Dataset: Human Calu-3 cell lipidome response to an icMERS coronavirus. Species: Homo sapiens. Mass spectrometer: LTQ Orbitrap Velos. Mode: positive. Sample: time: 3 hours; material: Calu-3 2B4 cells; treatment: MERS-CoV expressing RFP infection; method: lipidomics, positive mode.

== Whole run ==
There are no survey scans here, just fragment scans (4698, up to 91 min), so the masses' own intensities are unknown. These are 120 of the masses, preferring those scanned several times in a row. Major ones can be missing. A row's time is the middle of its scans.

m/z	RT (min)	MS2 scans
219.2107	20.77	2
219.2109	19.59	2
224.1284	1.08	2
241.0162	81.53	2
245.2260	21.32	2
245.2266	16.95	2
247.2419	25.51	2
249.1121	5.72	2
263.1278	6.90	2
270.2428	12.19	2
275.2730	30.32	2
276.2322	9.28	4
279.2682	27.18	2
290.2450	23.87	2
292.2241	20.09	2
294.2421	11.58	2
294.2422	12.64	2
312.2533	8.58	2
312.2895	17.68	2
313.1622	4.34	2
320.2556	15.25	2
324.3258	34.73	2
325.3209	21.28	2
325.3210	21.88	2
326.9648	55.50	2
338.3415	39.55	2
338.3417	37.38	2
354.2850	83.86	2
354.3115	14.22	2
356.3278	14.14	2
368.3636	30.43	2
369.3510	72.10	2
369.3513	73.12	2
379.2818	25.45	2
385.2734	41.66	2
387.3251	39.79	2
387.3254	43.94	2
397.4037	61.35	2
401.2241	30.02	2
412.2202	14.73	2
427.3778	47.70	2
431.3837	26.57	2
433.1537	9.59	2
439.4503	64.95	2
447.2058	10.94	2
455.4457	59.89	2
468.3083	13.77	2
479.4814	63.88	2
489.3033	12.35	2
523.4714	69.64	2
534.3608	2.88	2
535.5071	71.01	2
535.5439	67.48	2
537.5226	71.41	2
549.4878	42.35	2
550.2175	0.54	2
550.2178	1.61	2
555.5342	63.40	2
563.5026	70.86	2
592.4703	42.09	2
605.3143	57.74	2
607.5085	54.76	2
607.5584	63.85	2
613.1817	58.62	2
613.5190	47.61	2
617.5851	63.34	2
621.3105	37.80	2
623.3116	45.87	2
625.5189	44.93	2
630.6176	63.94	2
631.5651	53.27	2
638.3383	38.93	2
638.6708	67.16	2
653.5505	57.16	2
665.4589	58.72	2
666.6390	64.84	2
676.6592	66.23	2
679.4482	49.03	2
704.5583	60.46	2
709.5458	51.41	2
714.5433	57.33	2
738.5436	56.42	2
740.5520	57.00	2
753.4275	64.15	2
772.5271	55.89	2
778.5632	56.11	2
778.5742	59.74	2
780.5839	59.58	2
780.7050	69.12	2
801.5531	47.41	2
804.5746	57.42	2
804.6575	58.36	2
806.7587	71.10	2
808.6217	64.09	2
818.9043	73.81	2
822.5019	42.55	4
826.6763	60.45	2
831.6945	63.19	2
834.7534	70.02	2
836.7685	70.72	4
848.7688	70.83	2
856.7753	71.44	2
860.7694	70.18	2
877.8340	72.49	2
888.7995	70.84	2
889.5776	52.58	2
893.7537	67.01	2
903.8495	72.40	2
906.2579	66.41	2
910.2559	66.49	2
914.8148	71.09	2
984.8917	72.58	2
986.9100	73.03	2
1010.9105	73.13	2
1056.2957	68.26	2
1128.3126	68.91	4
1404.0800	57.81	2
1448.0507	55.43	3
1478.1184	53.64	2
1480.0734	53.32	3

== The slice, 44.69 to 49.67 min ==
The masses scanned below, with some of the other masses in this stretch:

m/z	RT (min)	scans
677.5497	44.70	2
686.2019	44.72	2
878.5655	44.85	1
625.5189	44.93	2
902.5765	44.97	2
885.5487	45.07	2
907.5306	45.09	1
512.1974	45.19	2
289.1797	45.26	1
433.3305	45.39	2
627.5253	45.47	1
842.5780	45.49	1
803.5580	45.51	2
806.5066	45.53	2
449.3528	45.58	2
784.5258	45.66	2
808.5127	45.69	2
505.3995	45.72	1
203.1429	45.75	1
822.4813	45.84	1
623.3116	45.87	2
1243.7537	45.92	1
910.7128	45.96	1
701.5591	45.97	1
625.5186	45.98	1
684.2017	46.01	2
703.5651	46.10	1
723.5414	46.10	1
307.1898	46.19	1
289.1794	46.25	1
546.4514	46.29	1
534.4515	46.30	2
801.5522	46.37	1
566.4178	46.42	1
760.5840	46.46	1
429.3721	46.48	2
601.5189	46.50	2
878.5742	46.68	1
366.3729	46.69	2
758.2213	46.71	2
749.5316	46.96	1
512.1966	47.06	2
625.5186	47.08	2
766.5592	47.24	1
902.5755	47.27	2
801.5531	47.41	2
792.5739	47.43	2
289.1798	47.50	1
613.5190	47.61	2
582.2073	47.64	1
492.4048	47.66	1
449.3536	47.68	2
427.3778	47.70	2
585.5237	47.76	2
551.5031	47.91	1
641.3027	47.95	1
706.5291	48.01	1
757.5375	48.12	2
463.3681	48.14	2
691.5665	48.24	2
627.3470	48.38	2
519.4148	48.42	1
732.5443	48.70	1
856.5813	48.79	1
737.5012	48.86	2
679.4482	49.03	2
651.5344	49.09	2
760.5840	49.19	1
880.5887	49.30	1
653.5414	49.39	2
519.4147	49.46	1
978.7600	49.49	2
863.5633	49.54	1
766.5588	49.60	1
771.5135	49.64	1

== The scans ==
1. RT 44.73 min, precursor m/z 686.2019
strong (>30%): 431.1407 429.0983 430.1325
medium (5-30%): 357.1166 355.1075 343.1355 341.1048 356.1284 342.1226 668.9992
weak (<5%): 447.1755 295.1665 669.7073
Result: Likely siloxane background ion. A better scan would help confirm this.

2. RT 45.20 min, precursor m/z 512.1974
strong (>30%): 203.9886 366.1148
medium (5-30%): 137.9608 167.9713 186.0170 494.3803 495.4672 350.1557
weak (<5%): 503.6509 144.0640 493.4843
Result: Composition C20H34NO14+; not identified further. A better scan would help confirm this.

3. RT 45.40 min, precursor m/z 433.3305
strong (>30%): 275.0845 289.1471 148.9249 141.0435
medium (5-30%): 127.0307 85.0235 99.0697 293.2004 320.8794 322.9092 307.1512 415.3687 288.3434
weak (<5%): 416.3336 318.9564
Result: Best ion formula, uncertain: C27H45O4+. A better scan would help confirm this. Much of the strong signal is not assigned to this ion.

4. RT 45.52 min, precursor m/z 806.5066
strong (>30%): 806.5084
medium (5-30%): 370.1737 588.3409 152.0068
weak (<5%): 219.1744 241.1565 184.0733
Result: [M+Na]+ of C48H69N3O6; a weak lead is CC(C)Cc1cc(Cn2c(=O)n(Cc3cc(CC(C)C)c(O)c(C(C)(C)C)c3)c(=O)n(Cc3cc(CC(C)C)c(O)c(C(C)(C)C)c3)c2=O)cc(C(C)(C)C)c1O or something close to it.
Peaks:
806.5084: C48H69N3NaO6+ (precursor)
370.1737: C18H25N3NaO4+
241.1565: C15H22NaO+
219.1744: C15H23O+
152.0068: C3H3N3NaO3+

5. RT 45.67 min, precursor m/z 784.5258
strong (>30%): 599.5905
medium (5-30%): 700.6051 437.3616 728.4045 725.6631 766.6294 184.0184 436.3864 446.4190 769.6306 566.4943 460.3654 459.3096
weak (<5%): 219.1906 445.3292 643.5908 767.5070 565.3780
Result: Best ion formula, uncertain: C48H70N3O6+. Another ion of the same compound would help confirm this. Much of the strong signal is not assigned to this ion.

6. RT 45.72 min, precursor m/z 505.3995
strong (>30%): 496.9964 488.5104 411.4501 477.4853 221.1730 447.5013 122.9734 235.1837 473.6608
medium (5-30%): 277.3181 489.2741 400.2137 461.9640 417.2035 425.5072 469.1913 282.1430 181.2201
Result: Best ion formula, uncertain: C30H53N2O4+. A better scan would help confirm this.

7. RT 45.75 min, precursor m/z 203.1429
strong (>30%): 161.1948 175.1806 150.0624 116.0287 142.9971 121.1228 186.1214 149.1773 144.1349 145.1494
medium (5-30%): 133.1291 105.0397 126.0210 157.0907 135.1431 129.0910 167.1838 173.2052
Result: Unknown.

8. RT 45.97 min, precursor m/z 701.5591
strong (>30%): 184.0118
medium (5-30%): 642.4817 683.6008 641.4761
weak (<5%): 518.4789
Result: Best ion formula, uncertain: C39H78N2O6P+. A better scan would help confirm this.

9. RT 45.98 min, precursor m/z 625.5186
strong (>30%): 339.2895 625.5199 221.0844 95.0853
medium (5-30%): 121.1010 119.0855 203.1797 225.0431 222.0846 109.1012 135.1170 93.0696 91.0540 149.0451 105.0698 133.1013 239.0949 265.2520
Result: Likely formula C41H70O5 ([M+H-H2O]+, ion C41H69O4+).
Peaks:
625.5199: C41H69O4+ (precursor)
339.2895: C21H39O3+
265.2520: C18H33O+
203.1797: C15H23+
135.1170: C10H15+
133.1013: C10H13+
121.1010: C9H13+
119.0855: C9H11+
109.1012: C8H13+
105.0698: C8H9+
95.0853: C7H11+
93.0696: C7H9+
91.0540: C7H7+

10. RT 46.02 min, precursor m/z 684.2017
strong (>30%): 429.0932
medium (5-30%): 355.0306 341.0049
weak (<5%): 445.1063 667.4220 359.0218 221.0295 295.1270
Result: Likely siloxane background ion. A better scan would help confirm this.

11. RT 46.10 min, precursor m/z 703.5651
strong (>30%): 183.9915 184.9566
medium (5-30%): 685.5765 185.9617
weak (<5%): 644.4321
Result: Tentatively the lipid SM 34:2;O2 (C39H77N2O6P, [M+H]+). What was isolated is the M+2 isotope of that ion.

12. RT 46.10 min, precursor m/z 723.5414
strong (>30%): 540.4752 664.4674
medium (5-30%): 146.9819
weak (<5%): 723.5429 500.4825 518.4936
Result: Tentatively the lipid SM 34:2;O2 (C39H77N2O6P, [M+Na]+).
Peaks:
723.5429: C39H77N2NaO6P+ (precursor)
664.4674: C36H68NNaO6P+ loss of C3H9N
146.9819: C2H5NaO4P+

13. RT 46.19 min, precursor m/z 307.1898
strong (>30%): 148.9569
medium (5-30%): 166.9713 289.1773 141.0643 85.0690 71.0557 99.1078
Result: Best ion formula, uncertain: C18H27O4+. A better scan would help confirm this. Much of the strong signal is not assigned to this ion.

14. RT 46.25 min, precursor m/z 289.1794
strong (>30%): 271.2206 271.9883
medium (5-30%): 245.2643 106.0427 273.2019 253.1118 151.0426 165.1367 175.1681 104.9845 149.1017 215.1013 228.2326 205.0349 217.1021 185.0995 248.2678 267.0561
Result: Best ion formula, uncertain: C18H25O3+. A better scan would help confirm this. Much of the strong signal is not assigned to this ion.

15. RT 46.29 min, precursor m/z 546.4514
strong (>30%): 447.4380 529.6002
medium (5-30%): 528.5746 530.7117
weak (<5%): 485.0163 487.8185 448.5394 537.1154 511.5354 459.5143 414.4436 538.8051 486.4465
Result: Best ion formula, uncertain: C34H60NO4+. A better scan would help confirm this. Much of the strong signal is not assigned to this ion.

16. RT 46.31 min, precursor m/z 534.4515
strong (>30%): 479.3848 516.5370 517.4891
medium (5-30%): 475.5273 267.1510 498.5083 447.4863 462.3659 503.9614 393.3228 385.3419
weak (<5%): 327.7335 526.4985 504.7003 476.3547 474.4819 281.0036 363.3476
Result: Composition C33H60NO4+; not identified further. A better scan would help confirm this. Much of the strong signal is not assigned to this ion.

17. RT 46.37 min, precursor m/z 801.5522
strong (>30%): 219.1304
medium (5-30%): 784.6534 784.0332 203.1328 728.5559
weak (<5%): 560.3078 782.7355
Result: Best ion formula, uncertain: C48H73N4O6+. Another ion of the same compound would help confirm this. Much of the strong signal is not assigned to this ion.

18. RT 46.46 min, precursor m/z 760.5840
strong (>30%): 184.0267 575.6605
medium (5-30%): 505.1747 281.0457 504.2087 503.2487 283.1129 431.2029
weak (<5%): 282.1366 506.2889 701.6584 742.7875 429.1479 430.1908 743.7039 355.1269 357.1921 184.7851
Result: Composition C42H83NO8P+; not identified further. A better scan would help confirm this.

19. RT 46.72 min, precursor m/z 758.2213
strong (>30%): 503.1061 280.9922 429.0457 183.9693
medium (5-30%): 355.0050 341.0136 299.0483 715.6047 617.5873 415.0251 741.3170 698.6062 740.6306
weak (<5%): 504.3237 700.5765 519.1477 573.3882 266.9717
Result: Likely siloxane background ion. A better scan would help confirm this.

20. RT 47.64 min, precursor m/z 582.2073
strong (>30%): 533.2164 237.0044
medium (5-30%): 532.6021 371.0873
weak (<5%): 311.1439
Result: Formula candidates: C25H38NNaO11P+ 0.14.

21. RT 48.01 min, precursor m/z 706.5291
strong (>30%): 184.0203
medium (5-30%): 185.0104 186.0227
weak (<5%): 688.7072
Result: Formula candidates: C38H78NO6P2+ 0.30.

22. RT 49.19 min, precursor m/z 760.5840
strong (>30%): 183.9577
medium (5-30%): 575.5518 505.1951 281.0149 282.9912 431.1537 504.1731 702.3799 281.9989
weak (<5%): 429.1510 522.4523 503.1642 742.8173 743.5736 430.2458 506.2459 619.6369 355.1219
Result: Best ion formula, uncertain: C42H83NO8P+. A better scan would help confirm this. Much of the strong signal is not assigned to this ion.

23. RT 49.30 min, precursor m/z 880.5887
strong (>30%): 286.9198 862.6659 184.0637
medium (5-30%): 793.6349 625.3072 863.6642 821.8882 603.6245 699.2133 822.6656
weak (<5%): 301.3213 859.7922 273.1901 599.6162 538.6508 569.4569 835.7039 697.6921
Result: Composition C45H87NO13P+; not identified further. Another ion of the same compound would help confirm this. Much of the strong signal is not assigned to this ion.

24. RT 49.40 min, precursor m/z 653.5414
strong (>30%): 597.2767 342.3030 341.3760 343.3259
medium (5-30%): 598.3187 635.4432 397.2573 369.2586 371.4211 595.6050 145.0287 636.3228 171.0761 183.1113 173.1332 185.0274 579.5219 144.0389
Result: Fragments with one fitting formula: 173.1332 C13H17+, 171.0761 C7H11N2O3+.

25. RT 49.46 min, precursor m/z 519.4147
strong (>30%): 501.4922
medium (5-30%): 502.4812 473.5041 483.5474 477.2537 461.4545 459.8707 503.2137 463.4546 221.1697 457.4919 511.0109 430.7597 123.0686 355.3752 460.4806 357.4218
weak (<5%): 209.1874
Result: Best ion formula, uncertain: C31H55N2O4+. A better scan would help confirm this. Much of the strong signal is not assigned to this ion.

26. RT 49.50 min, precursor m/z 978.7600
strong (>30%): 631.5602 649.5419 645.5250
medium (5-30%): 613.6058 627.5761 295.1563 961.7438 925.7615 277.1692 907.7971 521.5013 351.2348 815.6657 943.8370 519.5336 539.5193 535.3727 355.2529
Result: Best ion formula, uncertain: C57H104NO11+. A better scan would help confirm this.

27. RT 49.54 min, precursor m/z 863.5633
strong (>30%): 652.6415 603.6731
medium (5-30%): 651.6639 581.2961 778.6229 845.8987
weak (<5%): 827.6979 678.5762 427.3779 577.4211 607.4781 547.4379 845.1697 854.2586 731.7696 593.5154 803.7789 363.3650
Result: Composition C45H84O13P+; not identified further. Another ion of the same compound would help confirm this.

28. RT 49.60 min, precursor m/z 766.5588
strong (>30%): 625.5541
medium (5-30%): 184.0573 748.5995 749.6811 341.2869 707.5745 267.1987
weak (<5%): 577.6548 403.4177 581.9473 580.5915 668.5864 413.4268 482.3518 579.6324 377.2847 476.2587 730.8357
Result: Best ion formula, uncertain: C40H81NO10P+.

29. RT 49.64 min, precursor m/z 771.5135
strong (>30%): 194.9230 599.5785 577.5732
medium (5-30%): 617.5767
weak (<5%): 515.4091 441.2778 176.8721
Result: Best ion formula, uncertain: C42H76O10P+. A better scan would help confirm this. Much of the strong signal is not assigned to this ion.

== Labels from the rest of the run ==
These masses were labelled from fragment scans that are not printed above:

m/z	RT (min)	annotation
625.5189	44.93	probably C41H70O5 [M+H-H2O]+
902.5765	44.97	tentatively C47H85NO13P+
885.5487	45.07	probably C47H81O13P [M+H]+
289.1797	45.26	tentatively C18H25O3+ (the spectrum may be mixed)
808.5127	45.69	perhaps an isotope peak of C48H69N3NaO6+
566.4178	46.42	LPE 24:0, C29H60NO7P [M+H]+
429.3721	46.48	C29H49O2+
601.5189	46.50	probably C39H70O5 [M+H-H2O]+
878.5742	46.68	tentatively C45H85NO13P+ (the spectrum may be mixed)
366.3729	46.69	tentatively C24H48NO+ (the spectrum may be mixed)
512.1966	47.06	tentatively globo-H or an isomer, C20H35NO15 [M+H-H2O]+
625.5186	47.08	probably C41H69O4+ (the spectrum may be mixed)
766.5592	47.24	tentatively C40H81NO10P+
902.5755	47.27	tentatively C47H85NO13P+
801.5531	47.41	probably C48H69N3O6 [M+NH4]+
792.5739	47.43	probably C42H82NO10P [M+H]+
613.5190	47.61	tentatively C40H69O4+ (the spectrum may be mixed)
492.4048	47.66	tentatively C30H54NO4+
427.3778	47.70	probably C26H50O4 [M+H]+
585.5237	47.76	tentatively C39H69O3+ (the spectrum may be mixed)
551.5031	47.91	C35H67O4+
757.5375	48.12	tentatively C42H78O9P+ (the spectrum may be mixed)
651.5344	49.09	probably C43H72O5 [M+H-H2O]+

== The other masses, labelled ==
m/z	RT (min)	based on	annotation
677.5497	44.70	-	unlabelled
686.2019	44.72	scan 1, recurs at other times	probably a siloxane background ion (perhaps background, or a peak's tail)
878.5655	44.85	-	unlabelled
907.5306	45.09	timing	probably [M+Na]+ of the molecule that gives 885.5487 (C47H81O13P)
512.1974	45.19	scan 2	probably C20H34NO14+
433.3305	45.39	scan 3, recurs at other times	tentatively C27H45O4+ (the spectrum may be mixed) (perhaps background, or a peak's tail)
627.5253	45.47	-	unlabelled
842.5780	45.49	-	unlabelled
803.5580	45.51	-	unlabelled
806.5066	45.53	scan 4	tentatively CC(C)Cc1cc(Cn2c(=O)n(Cc3cc(CC(C)C)c(O)c(C(C)(C)C)c3)c(=O)n(Cc3cc(CC(C)C)c(O)c(C(C)(C)C)c3)c2=O)cc(C(C)(C)C)c1O or an isomer, C48H69N3O6 [M+Na]+, usually a lab contaminant
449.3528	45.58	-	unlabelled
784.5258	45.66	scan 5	tentatively C48H70N3O6+ (the spectrum may be mixed)
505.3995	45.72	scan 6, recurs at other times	tentatively C30H53N2O4+ (perhaps background, or a peak's tail)
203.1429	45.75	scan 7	unlabelled
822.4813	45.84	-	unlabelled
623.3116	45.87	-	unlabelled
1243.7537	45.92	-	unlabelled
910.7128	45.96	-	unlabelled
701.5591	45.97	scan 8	tentatively C39H78N2O6P+
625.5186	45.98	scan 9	probably C41H70O5 [M+H-H2O]+
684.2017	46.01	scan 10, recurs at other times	probably a siloxane background ion (perhaps background, or a peak's tail)
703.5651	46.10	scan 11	perhaps an isotope peak of C39H78N2O6P+
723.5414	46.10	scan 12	tentatively SM 34:2;O2, C39H77N2O6P [M+Na]+
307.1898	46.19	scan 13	tentatively C18H27O4+ (the spectrum may be mixed)
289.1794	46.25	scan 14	tentatively C18H25O3+ (the spectrum may be mixed)
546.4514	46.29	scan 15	tentatively C34H60NO4+ (the spectrum may be mixed)
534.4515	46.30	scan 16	probably C33H60NO4+ (the spectrum may be mixed)
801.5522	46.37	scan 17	tentatively C48H73N4O6+ (the spectrum may be mixed)
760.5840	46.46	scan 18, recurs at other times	probably C42H83NO8P+ (perhaps background, or a peak's tail)
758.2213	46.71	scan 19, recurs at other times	probably a siloxane background ion (perhaps background, or a peak's tail)
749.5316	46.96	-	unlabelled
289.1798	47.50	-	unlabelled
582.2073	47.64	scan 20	unlabelled
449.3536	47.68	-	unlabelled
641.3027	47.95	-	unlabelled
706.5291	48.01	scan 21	unlabelled
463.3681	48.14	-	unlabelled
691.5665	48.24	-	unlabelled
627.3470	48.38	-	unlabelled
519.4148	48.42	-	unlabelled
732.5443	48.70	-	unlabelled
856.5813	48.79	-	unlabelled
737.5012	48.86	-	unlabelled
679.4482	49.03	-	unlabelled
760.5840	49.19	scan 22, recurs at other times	tentatively C42H83NO8P+ (the spectrum may be mixed) (perhaps background, or a peak's tail)
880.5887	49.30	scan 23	probably C45H87NO13P+ (the spectrum may be mixed)
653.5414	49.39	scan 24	unlabelled
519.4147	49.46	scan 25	tentatively C31H55N2O4+ (the spectrum may be mixed)
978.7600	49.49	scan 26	tentatively C57H104NO11+
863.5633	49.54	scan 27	probably C45H84O13P+
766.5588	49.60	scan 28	tentatively C40H81NO10P+
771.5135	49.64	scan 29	tentatively C42H76O10P+ (the spectrum may be mixed)

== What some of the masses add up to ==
- At 45.07 min, 2 masses probably come from one molecule, C47H81O13P: 885.5487 [M+H]+ and 907.5306 [M+Na]+.